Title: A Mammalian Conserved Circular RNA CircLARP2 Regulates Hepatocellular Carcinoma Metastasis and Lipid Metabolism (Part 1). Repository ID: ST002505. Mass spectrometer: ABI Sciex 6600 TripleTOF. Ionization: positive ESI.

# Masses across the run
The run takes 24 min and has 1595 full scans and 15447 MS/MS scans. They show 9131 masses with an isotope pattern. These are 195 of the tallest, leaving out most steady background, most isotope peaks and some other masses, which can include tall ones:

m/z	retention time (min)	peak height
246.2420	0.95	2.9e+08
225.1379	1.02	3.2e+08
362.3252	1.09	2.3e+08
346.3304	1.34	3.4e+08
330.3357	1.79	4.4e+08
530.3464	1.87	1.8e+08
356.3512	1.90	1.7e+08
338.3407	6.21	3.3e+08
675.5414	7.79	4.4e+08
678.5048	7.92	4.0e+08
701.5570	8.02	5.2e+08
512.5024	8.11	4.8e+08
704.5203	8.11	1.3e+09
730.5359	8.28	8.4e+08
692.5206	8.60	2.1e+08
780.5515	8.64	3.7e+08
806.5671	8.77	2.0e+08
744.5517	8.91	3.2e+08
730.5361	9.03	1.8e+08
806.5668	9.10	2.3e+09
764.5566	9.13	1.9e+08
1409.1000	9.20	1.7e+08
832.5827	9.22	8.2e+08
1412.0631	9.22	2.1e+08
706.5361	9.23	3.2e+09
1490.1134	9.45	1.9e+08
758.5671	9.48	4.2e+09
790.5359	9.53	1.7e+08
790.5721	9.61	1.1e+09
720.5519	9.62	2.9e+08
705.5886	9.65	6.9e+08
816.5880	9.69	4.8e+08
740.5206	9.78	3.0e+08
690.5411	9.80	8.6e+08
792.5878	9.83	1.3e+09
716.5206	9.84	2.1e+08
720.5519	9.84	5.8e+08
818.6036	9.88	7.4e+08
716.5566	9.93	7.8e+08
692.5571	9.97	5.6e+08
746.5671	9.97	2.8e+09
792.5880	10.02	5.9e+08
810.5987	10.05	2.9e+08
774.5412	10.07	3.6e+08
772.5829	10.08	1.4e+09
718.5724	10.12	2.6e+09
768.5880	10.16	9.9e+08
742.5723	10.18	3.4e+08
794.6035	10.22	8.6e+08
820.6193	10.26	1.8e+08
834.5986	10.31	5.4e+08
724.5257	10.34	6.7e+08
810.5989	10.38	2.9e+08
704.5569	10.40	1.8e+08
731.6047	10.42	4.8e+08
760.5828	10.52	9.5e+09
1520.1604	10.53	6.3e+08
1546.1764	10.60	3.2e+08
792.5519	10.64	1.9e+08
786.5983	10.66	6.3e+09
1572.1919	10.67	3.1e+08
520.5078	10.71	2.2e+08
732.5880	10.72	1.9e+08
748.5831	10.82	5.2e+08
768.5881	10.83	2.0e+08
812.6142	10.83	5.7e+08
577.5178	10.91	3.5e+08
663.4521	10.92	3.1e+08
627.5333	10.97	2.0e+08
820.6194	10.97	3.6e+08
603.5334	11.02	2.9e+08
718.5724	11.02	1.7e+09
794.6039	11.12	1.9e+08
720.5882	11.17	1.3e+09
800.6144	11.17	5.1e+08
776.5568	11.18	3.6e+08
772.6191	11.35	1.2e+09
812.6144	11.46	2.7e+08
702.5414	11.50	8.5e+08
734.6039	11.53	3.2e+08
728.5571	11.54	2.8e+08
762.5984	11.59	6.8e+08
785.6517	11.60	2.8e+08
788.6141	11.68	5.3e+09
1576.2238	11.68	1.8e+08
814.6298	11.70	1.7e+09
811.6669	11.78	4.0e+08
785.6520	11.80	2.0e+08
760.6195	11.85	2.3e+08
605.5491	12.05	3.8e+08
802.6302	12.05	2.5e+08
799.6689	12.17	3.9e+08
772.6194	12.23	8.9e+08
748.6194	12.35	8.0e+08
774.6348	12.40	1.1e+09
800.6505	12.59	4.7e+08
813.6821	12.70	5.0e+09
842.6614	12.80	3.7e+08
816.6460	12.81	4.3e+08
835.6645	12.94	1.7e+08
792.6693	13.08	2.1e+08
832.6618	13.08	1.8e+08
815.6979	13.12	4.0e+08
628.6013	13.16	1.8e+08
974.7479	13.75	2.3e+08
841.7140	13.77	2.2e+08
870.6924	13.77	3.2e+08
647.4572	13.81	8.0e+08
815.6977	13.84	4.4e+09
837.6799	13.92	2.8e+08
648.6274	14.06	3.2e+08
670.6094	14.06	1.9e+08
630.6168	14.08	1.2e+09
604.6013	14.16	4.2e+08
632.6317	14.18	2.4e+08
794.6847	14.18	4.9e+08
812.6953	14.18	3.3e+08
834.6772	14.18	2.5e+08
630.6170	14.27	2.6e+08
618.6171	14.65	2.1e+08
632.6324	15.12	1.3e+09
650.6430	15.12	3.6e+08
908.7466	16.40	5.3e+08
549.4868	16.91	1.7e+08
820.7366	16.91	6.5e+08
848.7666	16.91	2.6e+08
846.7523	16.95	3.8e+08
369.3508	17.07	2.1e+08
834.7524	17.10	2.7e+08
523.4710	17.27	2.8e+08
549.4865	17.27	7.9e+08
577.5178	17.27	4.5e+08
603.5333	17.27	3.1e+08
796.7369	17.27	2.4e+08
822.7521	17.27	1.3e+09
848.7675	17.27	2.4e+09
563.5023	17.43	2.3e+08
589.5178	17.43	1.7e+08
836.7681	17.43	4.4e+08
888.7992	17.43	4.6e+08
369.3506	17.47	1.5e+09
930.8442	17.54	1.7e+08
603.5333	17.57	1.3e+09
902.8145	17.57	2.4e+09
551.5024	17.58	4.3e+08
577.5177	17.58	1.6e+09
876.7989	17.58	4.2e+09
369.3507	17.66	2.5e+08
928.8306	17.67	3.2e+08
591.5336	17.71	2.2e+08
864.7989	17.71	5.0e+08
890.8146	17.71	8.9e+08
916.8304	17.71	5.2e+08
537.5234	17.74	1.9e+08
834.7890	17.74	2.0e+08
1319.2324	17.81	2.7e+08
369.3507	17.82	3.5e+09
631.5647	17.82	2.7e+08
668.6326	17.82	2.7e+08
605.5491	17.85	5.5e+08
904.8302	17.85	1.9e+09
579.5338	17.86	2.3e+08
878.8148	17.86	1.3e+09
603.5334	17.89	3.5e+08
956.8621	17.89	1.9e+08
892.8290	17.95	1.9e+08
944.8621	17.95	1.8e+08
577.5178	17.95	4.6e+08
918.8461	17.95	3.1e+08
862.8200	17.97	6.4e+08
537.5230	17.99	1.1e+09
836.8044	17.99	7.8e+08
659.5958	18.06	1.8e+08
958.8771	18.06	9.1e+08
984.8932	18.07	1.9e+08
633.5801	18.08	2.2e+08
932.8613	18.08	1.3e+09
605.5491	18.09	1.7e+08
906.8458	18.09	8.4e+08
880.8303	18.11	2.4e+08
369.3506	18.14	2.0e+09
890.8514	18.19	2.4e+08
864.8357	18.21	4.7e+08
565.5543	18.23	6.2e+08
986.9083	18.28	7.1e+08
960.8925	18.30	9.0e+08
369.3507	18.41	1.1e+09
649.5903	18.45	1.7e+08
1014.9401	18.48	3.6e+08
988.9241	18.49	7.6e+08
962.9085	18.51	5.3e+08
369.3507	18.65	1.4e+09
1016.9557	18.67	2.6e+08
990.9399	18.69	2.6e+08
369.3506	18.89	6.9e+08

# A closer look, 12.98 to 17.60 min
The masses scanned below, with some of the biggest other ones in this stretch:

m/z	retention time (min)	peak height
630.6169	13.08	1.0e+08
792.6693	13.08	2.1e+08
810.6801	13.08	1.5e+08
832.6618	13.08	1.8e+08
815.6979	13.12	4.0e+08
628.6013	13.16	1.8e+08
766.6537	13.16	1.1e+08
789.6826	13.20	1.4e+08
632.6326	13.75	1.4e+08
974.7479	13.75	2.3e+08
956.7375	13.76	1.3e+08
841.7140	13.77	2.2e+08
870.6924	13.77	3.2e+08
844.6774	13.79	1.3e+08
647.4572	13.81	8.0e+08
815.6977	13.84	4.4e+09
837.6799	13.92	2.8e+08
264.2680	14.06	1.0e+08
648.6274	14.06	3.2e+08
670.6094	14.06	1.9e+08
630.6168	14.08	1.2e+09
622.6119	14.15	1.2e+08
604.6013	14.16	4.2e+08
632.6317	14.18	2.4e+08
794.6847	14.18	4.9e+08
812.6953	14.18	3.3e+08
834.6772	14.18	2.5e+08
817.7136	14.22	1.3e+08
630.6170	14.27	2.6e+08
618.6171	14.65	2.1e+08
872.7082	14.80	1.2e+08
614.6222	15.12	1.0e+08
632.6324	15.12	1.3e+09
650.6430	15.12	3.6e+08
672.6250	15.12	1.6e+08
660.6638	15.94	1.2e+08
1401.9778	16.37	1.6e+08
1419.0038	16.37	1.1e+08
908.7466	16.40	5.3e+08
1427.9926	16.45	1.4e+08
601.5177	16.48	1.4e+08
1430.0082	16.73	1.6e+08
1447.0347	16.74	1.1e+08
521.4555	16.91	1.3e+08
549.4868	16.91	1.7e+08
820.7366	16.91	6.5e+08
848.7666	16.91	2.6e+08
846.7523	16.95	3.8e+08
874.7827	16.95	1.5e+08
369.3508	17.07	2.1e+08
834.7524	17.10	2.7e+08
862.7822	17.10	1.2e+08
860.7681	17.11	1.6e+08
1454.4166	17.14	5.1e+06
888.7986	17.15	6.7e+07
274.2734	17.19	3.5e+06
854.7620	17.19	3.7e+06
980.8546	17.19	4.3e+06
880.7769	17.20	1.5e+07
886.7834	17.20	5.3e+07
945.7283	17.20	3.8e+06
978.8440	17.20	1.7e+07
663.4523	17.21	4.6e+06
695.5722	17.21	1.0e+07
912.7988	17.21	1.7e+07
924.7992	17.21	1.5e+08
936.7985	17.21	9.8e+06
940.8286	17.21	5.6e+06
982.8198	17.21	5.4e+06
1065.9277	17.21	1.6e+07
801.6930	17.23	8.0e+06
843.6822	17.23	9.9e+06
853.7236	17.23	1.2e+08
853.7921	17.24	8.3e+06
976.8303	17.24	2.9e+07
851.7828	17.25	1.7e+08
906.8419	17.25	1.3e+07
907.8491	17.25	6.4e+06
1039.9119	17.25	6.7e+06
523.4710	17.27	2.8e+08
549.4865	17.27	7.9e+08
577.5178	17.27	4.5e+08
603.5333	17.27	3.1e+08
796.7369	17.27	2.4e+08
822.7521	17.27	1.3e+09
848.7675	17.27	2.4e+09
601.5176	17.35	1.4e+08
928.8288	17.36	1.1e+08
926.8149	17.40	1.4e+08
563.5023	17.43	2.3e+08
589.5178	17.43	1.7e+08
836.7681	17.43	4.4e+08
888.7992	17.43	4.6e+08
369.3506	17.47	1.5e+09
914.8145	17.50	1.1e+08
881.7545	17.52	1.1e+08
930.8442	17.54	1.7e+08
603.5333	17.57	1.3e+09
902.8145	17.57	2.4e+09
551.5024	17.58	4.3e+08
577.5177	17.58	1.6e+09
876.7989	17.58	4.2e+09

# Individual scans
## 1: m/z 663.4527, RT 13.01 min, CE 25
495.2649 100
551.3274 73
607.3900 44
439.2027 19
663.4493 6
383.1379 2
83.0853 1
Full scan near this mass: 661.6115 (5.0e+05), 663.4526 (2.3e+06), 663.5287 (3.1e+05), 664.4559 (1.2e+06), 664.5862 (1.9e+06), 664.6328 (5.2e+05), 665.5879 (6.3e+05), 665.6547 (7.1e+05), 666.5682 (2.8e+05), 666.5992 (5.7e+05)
[M+H]+, C42H63O4P, CC(C)(C)c1ccc(OP(=O)(Oc2ccc(C(C)(C)C)cc2C(C)(C)C)Oc2ccc(C(C)(C)C)cc2C(C)(C)C)c(C(C)(C)C)c1, Tris(2,4-di-tert-butylphenyl)phosphate [level 2]. Compound class: Organic phosphoric acids and derivatives.
Assigned peaks: 663.4493 C42H64O4P+ precursor; 607.3900 C38H56O4P+ loss of C4H8; 551.3274 C34H48O4P+; 495.2649 C30H40O4P+; 439.2027 C26H32O4P+

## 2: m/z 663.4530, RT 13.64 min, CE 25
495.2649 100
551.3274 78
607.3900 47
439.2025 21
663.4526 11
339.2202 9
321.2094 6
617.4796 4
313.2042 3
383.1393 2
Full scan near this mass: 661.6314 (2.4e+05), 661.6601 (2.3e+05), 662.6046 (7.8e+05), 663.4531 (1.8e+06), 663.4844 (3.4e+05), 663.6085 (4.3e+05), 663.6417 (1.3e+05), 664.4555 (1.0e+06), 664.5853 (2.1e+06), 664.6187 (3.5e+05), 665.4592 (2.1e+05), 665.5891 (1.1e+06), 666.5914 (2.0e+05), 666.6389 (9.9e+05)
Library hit: Tris(2,4-di-tert-butylphenyl)phosphate; C42H63O4P; [M+H]+; CC(C)(C)c1ccc(OP(=O)(Oc2ccc(C(C)(C)C)cc2C(C)(C)C)Oc2ccc(C(C)(C)C)cc2C(C)(C)C)c(C(C)(C)C)c1. (Organic acids and derivatives / Organic phosphoric acids and derivatives).
Assigned peaks: 663.4526 C42H64O4P+ precursor; 607.3900 C38H56O4P+ loss of C4H8; 551.3274 C34H48O4P+; 495.2649 C30H40O4P+; 439.2025 C26H32O4P+

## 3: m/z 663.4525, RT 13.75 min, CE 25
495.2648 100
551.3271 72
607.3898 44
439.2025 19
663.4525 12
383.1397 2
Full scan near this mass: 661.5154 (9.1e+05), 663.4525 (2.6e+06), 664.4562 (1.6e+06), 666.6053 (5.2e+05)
Tris(2,4-di-tert-butylphenyl)phosphate, C42H63O4P, [M+H]+, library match (level 2). SMILES CC(C)(C)c1ccc(OP(=O)(Oc2ccc(C(C)(C)C)cc2C(C)(C)C)Oc2ccc(C(C)(C)C)cc2C(C)(C)C)c(C(C)(C)C)c1. (Organic phosphoric acids and derivatives).
Assigned peaks: 663.4525 C42H64O4P+ precursor; 607.3898 C38H56O4P+ loss of C4H8; 551.3271 C34H48O4P+; 495.2648 C30H40O4P+; 439.2025 C26H32O4P+; 383.1397 C22H24O4P+

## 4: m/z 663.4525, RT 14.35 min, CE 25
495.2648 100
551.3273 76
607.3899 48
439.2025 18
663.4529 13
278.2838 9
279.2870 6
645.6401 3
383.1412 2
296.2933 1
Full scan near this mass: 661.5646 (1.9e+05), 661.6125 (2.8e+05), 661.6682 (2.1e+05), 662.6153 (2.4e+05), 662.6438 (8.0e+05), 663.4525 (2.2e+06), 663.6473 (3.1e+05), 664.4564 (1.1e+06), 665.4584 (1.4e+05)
[M+H]+, C42H63O4P, c1(OP(=O)(Oc2ccc(C(C)(C)C)cc2C(C)(C)C)Oc2ccc(C(C)(C)C)cc2C(C)(C)C)ccc(C(C)(C)C)cc1C(C)(C)C, Tris(2,4-di-tert-butylphenyl)phosphate [level 2]. (Organic acids and derivatives / Organic phosphoric acids and derivatives).
Assigned peaks: 663.4529 C42H64O4P+ precursor; 607.3899 C38H56O4P+ loss of C4H8; 551.3273 C34H48O4P+; 495.2648 C30H40O4P+; 439.2025 C26H32O4P+; 383.1412 C22H24O4P+

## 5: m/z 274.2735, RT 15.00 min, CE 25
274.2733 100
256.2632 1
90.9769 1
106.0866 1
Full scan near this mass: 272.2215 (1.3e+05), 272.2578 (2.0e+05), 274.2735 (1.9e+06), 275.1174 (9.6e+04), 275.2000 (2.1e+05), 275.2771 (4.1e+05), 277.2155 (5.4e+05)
Composition C16H36NO2+; not identified further.
Assigned peaks: 274.2733 C16H36NO2+ precursor; 256.2632 C16H34NO+ loss of H2O; 106.0866 C4H12NO2+

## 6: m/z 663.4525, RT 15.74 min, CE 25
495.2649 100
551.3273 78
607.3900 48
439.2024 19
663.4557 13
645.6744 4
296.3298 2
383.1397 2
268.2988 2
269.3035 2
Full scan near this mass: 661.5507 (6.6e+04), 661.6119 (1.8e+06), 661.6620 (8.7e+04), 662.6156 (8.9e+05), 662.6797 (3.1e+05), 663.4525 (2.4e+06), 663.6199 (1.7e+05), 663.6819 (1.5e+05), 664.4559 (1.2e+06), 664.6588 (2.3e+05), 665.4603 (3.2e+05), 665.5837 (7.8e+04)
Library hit: Tris(2,4-di-tert-butylphenyl)phosphate; C42H63O4P; [M+H]+; CC(C)(C)c1ccc(OP(=O)(Oc2ccc(C(C)(C)C)cc2C(C)(C)C)Oc2ccc(C(C)(C)C)cc2C(C)(C)C)c(C(C)(C)C)c1. Compound class: Organic acids and derivatives / Organic phosphoric acids and derivatives.
Assigned peaks: 663.4557 C42H64O4P+ precursor; 607.3900 C38H56O4P+ loss of C4H8; 551.3273 C34H48O4P+; 495.2649 C30H40O4P+; 439.2024 C26H32O4P+; 383.1397 C22H24O4P+

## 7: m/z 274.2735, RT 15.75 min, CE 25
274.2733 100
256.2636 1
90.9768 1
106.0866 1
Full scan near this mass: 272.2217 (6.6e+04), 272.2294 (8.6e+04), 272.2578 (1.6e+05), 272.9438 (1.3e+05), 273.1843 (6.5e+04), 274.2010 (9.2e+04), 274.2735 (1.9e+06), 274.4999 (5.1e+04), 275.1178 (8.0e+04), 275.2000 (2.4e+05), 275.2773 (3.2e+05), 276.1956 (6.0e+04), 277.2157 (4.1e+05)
Composition C16H36NO2+; not identified further.
Assigned peaks: 274.2733 C16H36NO2+ precursor; 256.2636 C16H34NO+ loss of H2O; 106.0866 C4H12NO2+

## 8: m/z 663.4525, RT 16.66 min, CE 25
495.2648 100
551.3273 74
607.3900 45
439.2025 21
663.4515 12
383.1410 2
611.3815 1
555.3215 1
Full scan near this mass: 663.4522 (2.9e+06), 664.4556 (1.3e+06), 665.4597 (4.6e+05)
Tris(2,4-di-tert-butylphenyl)phosphate, C42H63O4P, [M+H]+, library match (level 2). SMILES CC(C)(C)c1ccc(OP(=O)(Oc2ccc(C(C)(C)C)cc2C(C)(C)C)Oc2ccc(C(C)(C)C)cc2C(C)(C)C)c(C(C)(C)C)c1. Class: Organic acids and derivatives > Organic phosphoric acids and derivatives.
Assigned peaks: 663.4515 C42H64O4P+ precursor; 607.3900 C38H56O4P+ loss of C4H8; 551.3273 C34H48O4P+; 495.2648 C30H40O4P+; 439.2025 C26H32O4P+; 383.1410 C22H24O4P+

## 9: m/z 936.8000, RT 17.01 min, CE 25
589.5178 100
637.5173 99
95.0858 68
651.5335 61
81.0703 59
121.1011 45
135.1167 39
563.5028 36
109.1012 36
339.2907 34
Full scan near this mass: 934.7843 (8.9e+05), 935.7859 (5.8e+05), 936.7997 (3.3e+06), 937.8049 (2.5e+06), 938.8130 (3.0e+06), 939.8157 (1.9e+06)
Lipid: TG 57:7 (C60H102O6, [M+NH4]+).
Assigned peaks: 651.5335 C43H71O4+; 637.5173 C42H69O4+; 589.5178 C38H69O4+; 563.5028 C36H67O4+; 339.2907 C21H39O3+; 135.1167 C10H15+; 121.1011 C9H13+; 109.1012 C8H13+; 95.0858 C7H11+; 81.0703 C6H9+

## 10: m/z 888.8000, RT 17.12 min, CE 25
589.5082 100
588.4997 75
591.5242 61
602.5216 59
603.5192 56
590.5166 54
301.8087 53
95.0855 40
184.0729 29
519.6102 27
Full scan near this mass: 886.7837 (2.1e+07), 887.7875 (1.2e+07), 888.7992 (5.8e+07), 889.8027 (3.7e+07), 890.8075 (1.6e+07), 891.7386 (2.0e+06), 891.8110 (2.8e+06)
Composition C56H106NO6+; not identified further. Likely class: Glycerolipids.
Assigned peaks: 591.5242 C37H69NO4+•; 590.5166 C37H68NO4+; 589.5082 C37H67NO4+•; 588.4997 C37H66NO4+; 95.0855 C7H11+

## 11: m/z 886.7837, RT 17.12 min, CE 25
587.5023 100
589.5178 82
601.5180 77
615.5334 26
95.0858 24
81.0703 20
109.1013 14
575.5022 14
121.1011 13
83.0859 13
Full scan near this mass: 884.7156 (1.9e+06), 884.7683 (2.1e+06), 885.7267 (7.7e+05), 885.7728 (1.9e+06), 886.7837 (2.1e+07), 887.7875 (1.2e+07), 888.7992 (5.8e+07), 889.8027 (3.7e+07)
[M+NH4]+ of TG 53:4, C56H100O6 (rule-based lipid annotation). Sum composition; the individual chains are not resolved.
Assigned peaks: 615.5334 C40H71O4+; 601.5180 C39H69O4+; 589.5178 C38H69O4+; 587.5023 C38H67O4+; 575.5022 C37H67O4+; 121.1011 C9H13+; 109.1013 C8H13+; 95.0858 C7H11+; 83.0859 C6H11+; 81.0703 C6H9+

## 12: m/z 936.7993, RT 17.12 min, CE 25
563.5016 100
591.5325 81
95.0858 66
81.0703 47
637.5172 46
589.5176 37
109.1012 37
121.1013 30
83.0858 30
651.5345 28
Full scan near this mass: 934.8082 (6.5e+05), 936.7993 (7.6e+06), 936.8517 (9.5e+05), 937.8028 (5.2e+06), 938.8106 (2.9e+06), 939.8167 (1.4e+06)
[M+NH4]+ of TG 57:7, C60H102O6 (rule-based lipid annotation).
Assigned peaks: 651.5345 C43H71O4+; 589.5176 C38H69O4+; 121.1013 C9H13+; 109.1012 C8H13+; 95.0858 C7H11+; 83.0858 C6H11+; 81.0703 C6H9+

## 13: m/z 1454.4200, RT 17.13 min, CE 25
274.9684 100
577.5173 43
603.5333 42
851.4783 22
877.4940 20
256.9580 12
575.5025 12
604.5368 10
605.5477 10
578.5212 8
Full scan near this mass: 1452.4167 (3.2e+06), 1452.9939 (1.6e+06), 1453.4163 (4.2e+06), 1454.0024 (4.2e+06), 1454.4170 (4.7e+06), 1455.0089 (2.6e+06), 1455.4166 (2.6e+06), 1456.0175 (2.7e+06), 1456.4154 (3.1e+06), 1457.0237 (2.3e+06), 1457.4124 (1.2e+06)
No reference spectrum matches. No confident formula.

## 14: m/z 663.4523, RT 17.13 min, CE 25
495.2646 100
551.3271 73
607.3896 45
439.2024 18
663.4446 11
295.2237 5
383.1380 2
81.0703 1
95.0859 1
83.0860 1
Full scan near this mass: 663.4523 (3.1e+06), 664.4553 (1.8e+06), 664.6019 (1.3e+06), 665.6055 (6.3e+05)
Putatively Tris(2,4-di-tert-butylphenyl)phosphate (C42H63O4P, [M+H]+): CC(C)(C)c1ccc(OP(=O)(Oc2ccc(C(C)(C)C)cc2C(C)(C)C)Oc2ccc(C(C)(C)C)cc2C(C)(C)C)c(C(C)(C)C)c1. Class: Organic acids and derivatives > Organic phosphoric acids and derivatives.
Assigned peaks: 607.3896 C38H56O4P+ loss of C4H8; 551.3271 C34H48O4P+; 495.2646 C30H40O4P+; 439.2024 C26H32O4P+

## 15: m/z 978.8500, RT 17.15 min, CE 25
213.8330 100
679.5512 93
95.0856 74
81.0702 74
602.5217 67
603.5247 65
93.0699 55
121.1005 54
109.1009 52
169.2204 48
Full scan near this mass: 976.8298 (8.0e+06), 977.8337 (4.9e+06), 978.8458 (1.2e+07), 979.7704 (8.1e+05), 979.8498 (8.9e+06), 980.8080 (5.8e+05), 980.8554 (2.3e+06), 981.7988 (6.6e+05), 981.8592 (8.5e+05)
Tentative composition C63H112NO6+. This scan alone may not settle the call.

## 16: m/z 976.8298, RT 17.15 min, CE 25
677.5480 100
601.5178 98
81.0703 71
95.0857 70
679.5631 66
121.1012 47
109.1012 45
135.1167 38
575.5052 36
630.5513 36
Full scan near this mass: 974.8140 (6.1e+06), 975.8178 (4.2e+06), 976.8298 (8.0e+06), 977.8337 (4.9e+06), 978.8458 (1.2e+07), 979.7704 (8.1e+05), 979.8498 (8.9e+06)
Composition C63H110NO6+; not identified further. Likely class: Glycerolipids.
Assigned peaks: 601.5178 C39H69O4+; 575.5052 C37H67O4+; 135.1167 C10H15+; 121.1012 C9H13+; 109.1012 C8H13+; 95.0857 C7H11+; 81.0703 C6H9+

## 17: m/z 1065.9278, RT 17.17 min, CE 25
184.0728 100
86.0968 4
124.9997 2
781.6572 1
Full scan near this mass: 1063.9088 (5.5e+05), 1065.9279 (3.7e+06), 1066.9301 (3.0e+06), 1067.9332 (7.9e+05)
[M+H]+ of C64H125N2O7P; a weak lead is CCCCCCCCC=CCCCCCCCCCCCCCC(=O)NC(COP(=O)(O)OCC[N+](C)(C)C)C(C=CCCCCCCCCCCCC)OC(=O)CCCCCCCCCCCCCCCCC or something close to it.
Assigned peaks: 184.0728 C5H15NO4P+; 86.0968 C5H12N+

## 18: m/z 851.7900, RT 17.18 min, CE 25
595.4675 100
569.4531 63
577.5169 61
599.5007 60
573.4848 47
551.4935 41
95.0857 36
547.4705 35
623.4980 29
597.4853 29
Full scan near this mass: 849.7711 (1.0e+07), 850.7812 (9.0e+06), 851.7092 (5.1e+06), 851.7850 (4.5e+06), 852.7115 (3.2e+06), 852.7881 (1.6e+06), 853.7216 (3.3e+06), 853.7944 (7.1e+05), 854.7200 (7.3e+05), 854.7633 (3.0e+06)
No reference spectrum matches. No confident formula. Low-mass fragments fit 95.0857 C7H11+. The spectrum may be mixed.

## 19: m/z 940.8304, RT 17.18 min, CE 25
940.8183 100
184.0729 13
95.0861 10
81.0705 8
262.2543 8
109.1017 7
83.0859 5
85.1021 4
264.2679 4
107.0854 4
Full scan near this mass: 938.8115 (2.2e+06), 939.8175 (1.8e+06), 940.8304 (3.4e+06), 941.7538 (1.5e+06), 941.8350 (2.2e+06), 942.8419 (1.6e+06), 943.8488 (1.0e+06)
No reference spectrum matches. No confident formula. Low-mass fragments fit 109.1017 C8H13+, 107.0854 C8H11+, 95.0861 C7H11+, 83.0859 C6H11+.

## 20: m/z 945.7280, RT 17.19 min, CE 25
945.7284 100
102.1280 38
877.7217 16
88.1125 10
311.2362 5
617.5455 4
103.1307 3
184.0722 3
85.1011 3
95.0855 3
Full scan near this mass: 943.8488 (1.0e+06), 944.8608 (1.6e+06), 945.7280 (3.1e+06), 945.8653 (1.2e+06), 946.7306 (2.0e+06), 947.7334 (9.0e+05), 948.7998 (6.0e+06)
Tentative composition C59H102KO6+. Another ion of the same compound would help confirm this.

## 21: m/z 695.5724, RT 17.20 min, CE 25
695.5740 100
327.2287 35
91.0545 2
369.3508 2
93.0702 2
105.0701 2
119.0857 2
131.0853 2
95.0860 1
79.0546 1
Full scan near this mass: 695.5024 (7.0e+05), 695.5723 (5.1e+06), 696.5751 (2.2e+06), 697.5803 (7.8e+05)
Likely the lipid CE 20:4 (C47H76O2, [M+Na]+).
Assigned peaks: 695.5740 C47H76NaO2+ precursor; 369.3508 C27H45+; 327.2287 C20H32NaO2+; 131.0853 C10H11+; 119.0857 C9H11+; 105.0701 C8H9+; 93.0702 C7H9+; 91.0545 C7H7+

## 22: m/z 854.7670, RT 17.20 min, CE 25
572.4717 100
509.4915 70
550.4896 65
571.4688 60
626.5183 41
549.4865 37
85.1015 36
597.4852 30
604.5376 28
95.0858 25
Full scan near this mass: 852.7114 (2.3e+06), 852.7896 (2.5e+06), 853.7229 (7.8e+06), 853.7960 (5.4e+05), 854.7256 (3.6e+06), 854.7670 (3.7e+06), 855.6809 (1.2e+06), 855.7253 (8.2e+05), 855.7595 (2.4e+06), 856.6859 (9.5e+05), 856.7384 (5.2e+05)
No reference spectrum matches. No confident formula. Low-mass fragments fit 95.0858 C7H11+, 85.1015 C6H13+.

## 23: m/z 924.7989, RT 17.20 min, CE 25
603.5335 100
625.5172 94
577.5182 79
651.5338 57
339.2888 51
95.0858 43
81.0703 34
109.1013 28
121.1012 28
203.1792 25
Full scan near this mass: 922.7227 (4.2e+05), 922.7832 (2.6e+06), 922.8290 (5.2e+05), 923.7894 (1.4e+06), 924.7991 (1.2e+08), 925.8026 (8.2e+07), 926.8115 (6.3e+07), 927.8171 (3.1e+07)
triacylglycerol; TG 56:6; C59H102O6; [M+NH4]+.
Assigned peaks: 651.5338 C43H71O4+; 603.5335 C39H71O4+; 577.5182 C37H69O4+; 339.2888 C21H39O3+; 203.1792 C15H23+; 121.1012 C9H13+; 109.1013 C8H13+; 95.0858 C7H11+; 81.0703 C6H9+

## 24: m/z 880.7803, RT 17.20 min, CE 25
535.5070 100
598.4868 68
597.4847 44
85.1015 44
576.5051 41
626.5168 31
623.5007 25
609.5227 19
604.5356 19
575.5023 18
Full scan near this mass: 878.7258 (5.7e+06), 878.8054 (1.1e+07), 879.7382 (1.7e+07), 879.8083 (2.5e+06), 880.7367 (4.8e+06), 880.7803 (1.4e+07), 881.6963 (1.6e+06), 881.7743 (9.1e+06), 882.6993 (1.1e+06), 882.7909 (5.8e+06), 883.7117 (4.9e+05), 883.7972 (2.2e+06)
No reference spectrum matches. No confident formula. Low-mass fragments fit 85.1015 C6H13+.

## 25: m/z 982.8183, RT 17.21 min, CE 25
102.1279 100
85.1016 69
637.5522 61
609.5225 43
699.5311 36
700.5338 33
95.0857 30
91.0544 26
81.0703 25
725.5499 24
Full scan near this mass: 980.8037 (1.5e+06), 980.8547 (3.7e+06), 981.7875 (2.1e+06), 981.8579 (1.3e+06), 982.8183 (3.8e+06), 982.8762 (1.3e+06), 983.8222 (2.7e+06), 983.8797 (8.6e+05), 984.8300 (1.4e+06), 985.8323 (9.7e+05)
Tentative composition C60H113KNO6+. Another ion of the same compound would help confirm this.
Assigned peaks: 725.5499 C44H78KO5+; 699.5311 C42H76KO5+; 637.5522 C38H78KO4+; 609.5225 C36H74KO4+; 102.1279 C6H16N+; 95.0857 C7H11+; 91.0544 C7H7+; 85.1016 C6H13+; 81.0703 C6H9+

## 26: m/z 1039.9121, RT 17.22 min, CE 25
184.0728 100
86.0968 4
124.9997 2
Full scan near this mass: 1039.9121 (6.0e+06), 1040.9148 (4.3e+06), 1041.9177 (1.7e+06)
Tentative composition C62H124N2O7P+.
Assigned peaks: 184.0728 C5H15NO4P+

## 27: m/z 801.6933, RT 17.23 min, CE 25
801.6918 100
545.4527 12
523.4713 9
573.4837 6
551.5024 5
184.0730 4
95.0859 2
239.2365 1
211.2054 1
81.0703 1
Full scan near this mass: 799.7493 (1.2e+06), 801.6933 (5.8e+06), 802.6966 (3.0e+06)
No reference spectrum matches. No confident formula. Low-mass fragments fit 95.0859 C7H11+, 81.0703 C6H9+.

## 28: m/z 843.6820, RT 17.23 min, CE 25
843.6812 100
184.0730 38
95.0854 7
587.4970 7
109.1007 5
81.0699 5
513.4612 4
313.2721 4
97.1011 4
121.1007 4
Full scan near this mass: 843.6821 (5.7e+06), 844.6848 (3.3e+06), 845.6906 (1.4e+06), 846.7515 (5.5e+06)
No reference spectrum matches. No confident formula. Low-mass fragments fit 121.1007 C9H13+, 109.1007 C8H13+, 97.1011 C7H13+, 95.0854 C7H11+, 81.0699 C6H9+.

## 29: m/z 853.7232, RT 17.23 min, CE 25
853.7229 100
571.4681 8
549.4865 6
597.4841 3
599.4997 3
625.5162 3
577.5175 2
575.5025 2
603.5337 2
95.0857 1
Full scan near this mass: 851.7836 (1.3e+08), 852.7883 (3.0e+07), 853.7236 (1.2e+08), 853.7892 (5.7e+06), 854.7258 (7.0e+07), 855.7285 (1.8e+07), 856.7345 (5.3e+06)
Composition C53H98NaO6+; not identified further. Likely class: Glycerolipids.
Assigned peaks: 853.7229 C53H98NaO6+ precursor; 625.5162 C39H70NaO4+; 599.4997 C37H68NaO4+; 597.4841 C37H66NaO4+; 577.5175 C35H70NaO4+; 95.0857 C7H11+

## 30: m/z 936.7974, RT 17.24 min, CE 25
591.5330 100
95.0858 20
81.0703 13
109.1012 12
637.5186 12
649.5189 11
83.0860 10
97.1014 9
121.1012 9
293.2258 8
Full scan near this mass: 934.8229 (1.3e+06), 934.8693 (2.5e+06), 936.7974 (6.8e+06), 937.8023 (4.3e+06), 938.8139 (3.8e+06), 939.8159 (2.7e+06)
Composition C60H106NO6+; not identified further.

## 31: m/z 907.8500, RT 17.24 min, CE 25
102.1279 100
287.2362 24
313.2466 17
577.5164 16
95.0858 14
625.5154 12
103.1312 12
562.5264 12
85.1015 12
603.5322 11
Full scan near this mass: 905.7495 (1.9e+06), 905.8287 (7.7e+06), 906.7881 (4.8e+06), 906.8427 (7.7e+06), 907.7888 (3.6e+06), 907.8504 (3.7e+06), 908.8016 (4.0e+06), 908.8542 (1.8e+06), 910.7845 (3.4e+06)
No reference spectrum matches. No confident formula. Low-mass fragments fit 102.1279 C6H16N+, 95.0858 C7H11+, 85.1015 C6H13+.

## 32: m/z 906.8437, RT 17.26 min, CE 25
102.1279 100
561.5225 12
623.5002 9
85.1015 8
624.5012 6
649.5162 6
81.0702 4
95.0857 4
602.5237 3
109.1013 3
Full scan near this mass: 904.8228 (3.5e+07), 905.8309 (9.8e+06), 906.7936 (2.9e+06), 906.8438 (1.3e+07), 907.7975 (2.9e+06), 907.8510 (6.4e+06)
Tentative composition C57H112NO6+.
Assigned peaks: 85.1015 C6H13+; 81.0702 C6H9+

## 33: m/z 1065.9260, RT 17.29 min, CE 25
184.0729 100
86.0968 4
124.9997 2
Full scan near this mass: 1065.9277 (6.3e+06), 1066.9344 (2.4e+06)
[M+H]+ of C64H125N2O7P; a weak lead is CCCCCCCCC=CCCCCCCCCCCCCCC(=O)NC(COP(=O)(O)OCC[N+](C)(C)C)C(C=CCCCCCCCCCCCC)OC(=O)CCCCCCCCCCCCCCCCC or something close to it.
Assigned peaks: 184.0729 C5H15NO4P+; 86.0968 C5H12N+

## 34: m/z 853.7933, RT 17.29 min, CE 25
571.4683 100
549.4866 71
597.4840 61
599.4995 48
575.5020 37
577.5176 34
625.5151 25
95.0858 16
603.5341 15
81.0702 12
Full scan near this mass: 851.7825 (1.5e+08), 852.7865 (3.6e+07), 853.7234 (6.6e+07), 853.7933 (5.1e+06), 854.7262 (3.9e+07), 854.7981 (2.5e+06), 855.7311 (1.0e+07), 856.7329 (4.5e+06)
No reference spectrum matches. No confident formula. Low-mass fragments fit 95.0858 C7H11+, 81.0702 C6H9+. The spectrum may be mixed.

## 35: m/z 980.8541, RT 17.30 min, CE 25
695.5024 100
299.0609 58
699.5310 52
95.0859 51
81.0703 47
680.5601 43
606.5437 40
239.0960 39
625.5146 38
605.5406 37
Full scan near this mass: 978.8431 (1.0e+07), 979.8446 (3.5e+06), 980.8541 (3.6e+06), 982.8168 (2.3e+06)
Tentative composition C63H112NO6+. What was isolated is the M+2 isotope of that ion.

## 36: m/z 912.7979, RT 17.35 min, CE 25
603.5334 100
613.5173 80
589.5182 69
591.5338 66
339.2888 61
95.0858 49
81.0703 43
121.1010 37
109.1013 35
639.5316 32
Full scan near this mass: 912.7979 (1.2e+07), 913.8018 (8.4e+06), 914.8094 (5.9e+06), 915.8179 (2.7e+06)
Likely formula C58H102O6 ([M+NH4]+, ion C58H106NO6+). Likely class: Glycerolipids.
Assigned peaks: 603.5334 C39H71O4+; 591.5338 C38H71O4+; 589.5182 C38H69O4+; 339.2888 C21H39O3+; 121.1010 C9H13+; 109.1013 C8H13+; 95.0858 C7H11+; 81.0703 C6H9+

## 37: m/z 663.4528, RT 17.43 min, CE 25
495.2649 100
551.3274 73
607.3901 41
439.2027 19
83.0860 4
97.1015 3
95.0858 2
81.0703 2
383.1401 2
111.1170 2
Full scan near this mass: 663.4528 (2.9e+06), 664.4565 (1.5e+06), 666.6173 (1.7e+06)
Putatively Tris(2,4-di-tert-butylphenyl)phosphate (C42H63O4P, [M+H]+): CC(C)(C)c1ccc(OP(=O)(Oc2ccc(C(C)(C)C)cc2C(C)(C)C)Oc2ccc(C(C)(C)C)cc2C(C)(C)C)c(C(C)(C)C)c1. Belongs to Organic acids and derivatives / Organic phosphoric acids and derivatives.
Assigned peaks: 607.3901 C38H56O4P+ loss of C4H8; 551.3274 C34H48O4P+; 495.2649 C30H40O4P+; 439.2027 C26H32O4P+; 383.1401 C22H24O4P+

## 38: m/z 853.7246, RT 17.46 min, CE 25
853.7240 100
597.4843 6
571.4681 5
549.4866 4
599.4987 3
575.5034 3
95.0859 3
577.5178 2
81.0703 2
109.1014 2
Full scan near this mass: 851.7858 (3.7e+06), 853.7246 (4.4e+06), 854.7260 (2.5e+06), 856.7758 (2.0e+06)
Likely formula C53H98O6 ([M+Na]+, ion C53H98NaO6+). Likely class: Glycerolipids.
Assigned peaks: 853.7240 C53H98NaO6+ precursor; 597.4843 C37H66NaO4+; 575.5034 C37H67O4+; 109.1014 C8H13+; 95.0859 C7H11+; 81.0703 C6H9+

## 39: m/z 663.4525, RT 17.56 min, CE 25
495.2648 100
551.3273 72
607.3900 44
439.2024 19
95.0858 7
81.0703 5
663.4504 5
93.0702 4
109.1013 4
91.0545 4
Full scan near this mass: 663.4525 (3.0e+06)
[M+H]+, C42H63O4P, CC(C)(C)c1ccc(OP(=O)(Oc2ccc(C(C)(C)C)cc2C(C)(C)C)Oc2ccc(C(C)(C)C)cc2C(C)(C)C)c(C(C)(C)C)c1, Tris(2,4-di-tert-butylphenyl)phosphate [level 2]. Compound class: Organic phosphoric acids and derivatives.
Assigned peaks: 663.4504 C42H64O4P+ precursor; 607.3900 C38H56O4P+ loss of C4H8; 551.3273 C34H48O4P+; 495.2648 C30H40O4P+; 439.2024 C26H32O4P+

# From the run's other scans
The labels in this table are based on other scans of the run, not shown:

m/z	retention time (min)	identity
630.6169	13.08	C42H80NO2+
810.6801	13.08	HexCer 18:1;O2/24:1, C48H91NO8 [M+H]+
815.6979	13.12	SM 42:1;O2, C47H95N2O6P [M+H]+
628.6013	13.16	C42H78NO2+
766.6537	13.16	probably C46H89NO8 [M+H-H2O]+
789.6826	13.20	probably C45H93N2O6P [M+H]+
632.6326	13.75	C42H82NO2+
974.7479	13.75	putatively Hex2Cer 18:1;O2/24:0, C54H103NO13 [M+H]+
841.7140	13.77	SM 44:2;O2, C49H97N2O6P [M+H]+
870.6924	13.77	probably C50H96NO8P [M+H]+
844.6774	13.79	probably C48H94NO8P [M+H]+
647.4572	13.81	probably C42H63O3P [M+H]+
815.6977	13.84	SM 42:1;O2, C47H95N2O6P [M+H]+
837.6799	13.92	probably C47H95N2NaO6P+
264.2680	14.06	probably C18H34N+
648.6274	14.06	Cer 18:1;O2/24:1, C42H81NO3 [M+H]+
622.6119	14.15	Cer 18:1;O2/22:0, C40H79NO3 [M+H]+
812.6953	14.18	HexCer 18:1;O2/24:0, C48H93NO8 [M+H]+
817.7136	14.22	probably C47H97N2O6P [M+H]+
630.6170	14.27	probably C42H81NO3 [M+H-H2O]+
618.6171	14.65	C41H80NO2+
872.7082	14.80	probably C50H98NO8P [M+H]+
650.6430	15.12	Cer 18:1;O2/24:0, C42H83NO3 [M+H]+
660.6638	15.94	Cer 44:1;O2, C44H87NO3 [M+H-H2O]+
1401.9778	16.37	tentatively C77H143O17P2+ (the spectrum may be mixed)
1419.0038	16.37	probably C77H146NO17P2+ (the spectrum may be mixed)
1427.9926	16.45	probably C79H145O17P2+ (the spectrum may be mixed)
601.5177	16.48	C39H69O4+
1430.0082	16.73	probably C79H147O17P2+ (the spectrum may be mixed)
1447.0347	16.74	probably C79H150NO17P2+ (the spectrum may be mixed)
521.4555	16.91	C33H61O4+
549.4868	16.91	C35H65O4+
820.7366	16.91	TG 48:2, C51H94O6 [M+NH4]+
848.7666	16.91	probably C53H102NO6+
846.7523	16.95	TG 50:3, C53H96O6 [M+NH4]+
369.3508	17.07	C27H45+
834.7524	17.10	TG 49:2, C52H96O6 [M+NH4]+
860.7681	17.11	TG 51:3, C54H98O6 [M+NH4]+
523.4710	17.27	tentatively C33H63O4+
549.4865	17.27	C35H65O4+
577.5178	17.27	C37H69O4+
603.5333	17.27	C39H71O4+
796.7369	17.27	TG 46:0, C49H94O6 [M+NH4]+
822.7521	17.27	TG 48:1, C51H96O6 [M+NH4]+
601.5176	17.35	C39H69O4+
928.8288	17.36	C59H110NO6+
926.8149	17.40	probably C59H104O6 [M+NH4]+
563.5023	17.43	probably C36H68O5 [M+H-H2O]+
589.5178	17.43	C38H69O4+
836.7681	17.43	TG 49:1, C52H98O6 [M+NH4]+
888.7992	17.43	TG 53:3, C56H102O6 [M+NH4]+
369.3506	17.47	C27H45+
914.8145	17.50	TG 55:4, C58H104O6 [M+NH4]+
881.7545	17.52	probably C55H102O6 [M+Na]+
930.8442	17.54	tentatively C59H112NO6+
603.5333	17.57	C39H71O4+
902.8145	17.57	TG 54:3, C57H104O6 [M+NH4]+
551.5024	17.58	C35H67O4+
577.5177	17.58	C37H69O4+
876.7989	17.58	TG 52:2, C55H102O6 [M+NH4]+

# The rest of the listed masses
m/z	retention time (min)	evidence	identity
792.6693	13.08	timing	probably [M+H-H2O]+ of the molecule that gives 810.6801 (HexCer 18:1;O2/24:1)
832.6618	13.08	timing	probably [M+Na]+ of the molecule that gives 810.6801 (HexCer 18:1;O2/24:1)
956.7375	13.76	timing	probably [M+H-H2O]+ of the molecule that gives 974.7479 (putatively Hex2Cer 18:1;O2/24:0)
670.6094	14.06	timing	probably [M+Na]+ of the molecule that gives 648.6274 (Cer 18:1;O2/24:1)
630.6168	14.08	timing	probably [M+H-H2O]+ of the molecule that gives 648.6274 (Cer 18:1;O2/24:1)
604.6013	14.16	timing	probably [M+H-H2O]+ of the molecule that gives 622.6119 (Cer 18:1;O2/22:0)
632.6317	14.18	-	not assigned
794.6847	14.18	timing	probably [M+H-H2O]+ of the molecule that gives 812.6953 (HexCer 18:1;O2/24:0)
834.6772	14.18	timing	probably [M+Na]+ of the molecule that gives 812.6953 (HexCer 18:1;O2/24:0)
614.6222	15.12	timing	probably [M+H-2H2O]+ of the molecule that gives 650.6430 (Cer 18:1;O2/24:0)
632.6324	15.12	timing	probably [M+H-H2O]+ of the molecule that gives 650.6430 (Cer 18:1;O2/24:0)
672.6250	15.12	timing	probably [M+Na]+ of the molecule that gives 650.6430 (Cer 18:1;O2/24:0)
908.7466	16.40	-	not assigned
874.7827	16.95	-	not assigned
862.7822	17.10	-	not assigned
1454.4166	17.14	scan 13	not assigned
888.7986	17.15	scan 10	C56H106NO6+
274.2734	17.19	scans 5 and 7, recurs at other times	C16H36NO2+ (perhaps background, or a peak's tail)
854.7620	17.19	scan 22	not assigned
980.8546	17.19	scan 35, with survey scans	probably an isotope peak of 978.8440
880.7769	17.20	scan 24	not assigned
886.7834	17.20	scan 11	TG 53:4, C56H100O6 [M+NH4]+
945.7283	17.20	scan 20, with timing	probably [M+K]+ of the molecule that gives 924.7992 (TG 56:6)
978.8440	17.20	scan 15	tentatively C63H112NO6+
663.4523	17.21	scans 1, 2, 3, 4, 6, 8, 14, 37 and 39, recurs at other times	putatively Tris(2,4-di-tert-butylphenyl)phosphate, C42H63O4P [M+H]+, usually a lab contaminant (perhaps background, or a peak's tail)
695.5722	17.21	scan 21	likely CE 20:4, C47H76O2 [M+Na]+
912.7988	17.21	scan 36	probably C58H102O6 [M+NH4]+
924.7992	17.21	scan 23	TG 56:6, C59H102O6 [M+NH4]+
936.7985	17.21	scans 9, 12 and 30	TG 57:7, C60H102O6 [M+NH4]+
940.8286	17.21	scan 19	not assigned
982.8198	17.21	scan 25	tentatively C60H113KNO6+
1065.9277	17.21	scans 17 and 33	tentatively CCCCCCCCC=CCCCCCCCCCCCCCC(=O)NC(COP(=O)(O)OCC[N+](C)(C)C)C(C=CCCCCCCCCCCCC)OC(=O)CCCCCCCCCCCCCCCCC or an isomer, C64H125N2O7P [M+H]+
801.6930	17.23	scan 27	not assigned
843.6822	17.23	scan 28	not assigned
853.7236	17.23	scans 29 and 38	probably C53H98O6 [M+Na]+
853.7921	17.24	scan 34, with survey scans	probably an isotope peak of 848.7675
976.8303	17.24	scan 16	C63H110NO6+
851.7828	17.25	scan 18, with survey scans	probably an isotope peak of 848.7675
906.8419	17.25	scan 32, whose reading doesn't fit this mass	not assigned
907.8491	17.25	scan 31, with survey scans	probably an isotope peak of 906.8419
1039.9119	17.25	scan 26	tentatively C62H124N2O7P+
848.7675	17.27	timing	probably [M+NH4]+ of the molecule that gives 853.7236 (C53H98O6)

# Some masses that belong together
- At 13.08 min, 3 masses probably come from one molecule, HexCer 18:1;O2/24:1 (C48H91NO8): 810.6801 [M+H]+, 832.6618 [M+Na]+ and 792.6693 [M+H-H2O]+.
- At 13.75 min, 2 masses probably come from one molecule, putatively Hex2Cer 18:1;O2/24:0 (C54H103NO13): 974.7479 [M+H]+ and 956.7375 [M+H-H2O]+.
- At 14.06 min, 3 masses probably come from one molecule, Cer 18:1;O2/24:1 (C42H81NO3): 648.6274 [M+H]+, 670.6094 [M+Na]+ and 630.6168 [M+H-H2O]+.
- At 14.15 min, 2 masses probably come from one molecule, Cer 18:1;O2/22:0 (C40H79NO3): 622.6119 [M+H]+ and 604.6013 [M+H-H2O]+.
- At 14.18 min, 3 masses probably come from one molecule, HexCer 18:1;O2/24:0 (C48H93NO8): 812.6953 [M+H]+, 834.6772 [M+Na]+ and 794.6847 [M+H-H2O]+.
- At 15.12 min, 4 masses probably come from one molecule, Cer 18:1;O2/24:0 (C42H83NO3): 650.6430 [M+H]+, 672.6250 [M+Na]+, 632.6324 [M+H-H2O]+ and 614.6222 [M+H-2H2O]+.
- At 17.21 min, 2 masses probably come from one molecule, TG 56:6 (C59H102O6): 924.7992 [M+NH4]+ and 945.7283 [M+K]+.
- At 17.23 min, 2 masses probably come from one molecule, C53H98O6: 853.7236 [M+Na]+ and 848.7675 [M+NH4]+.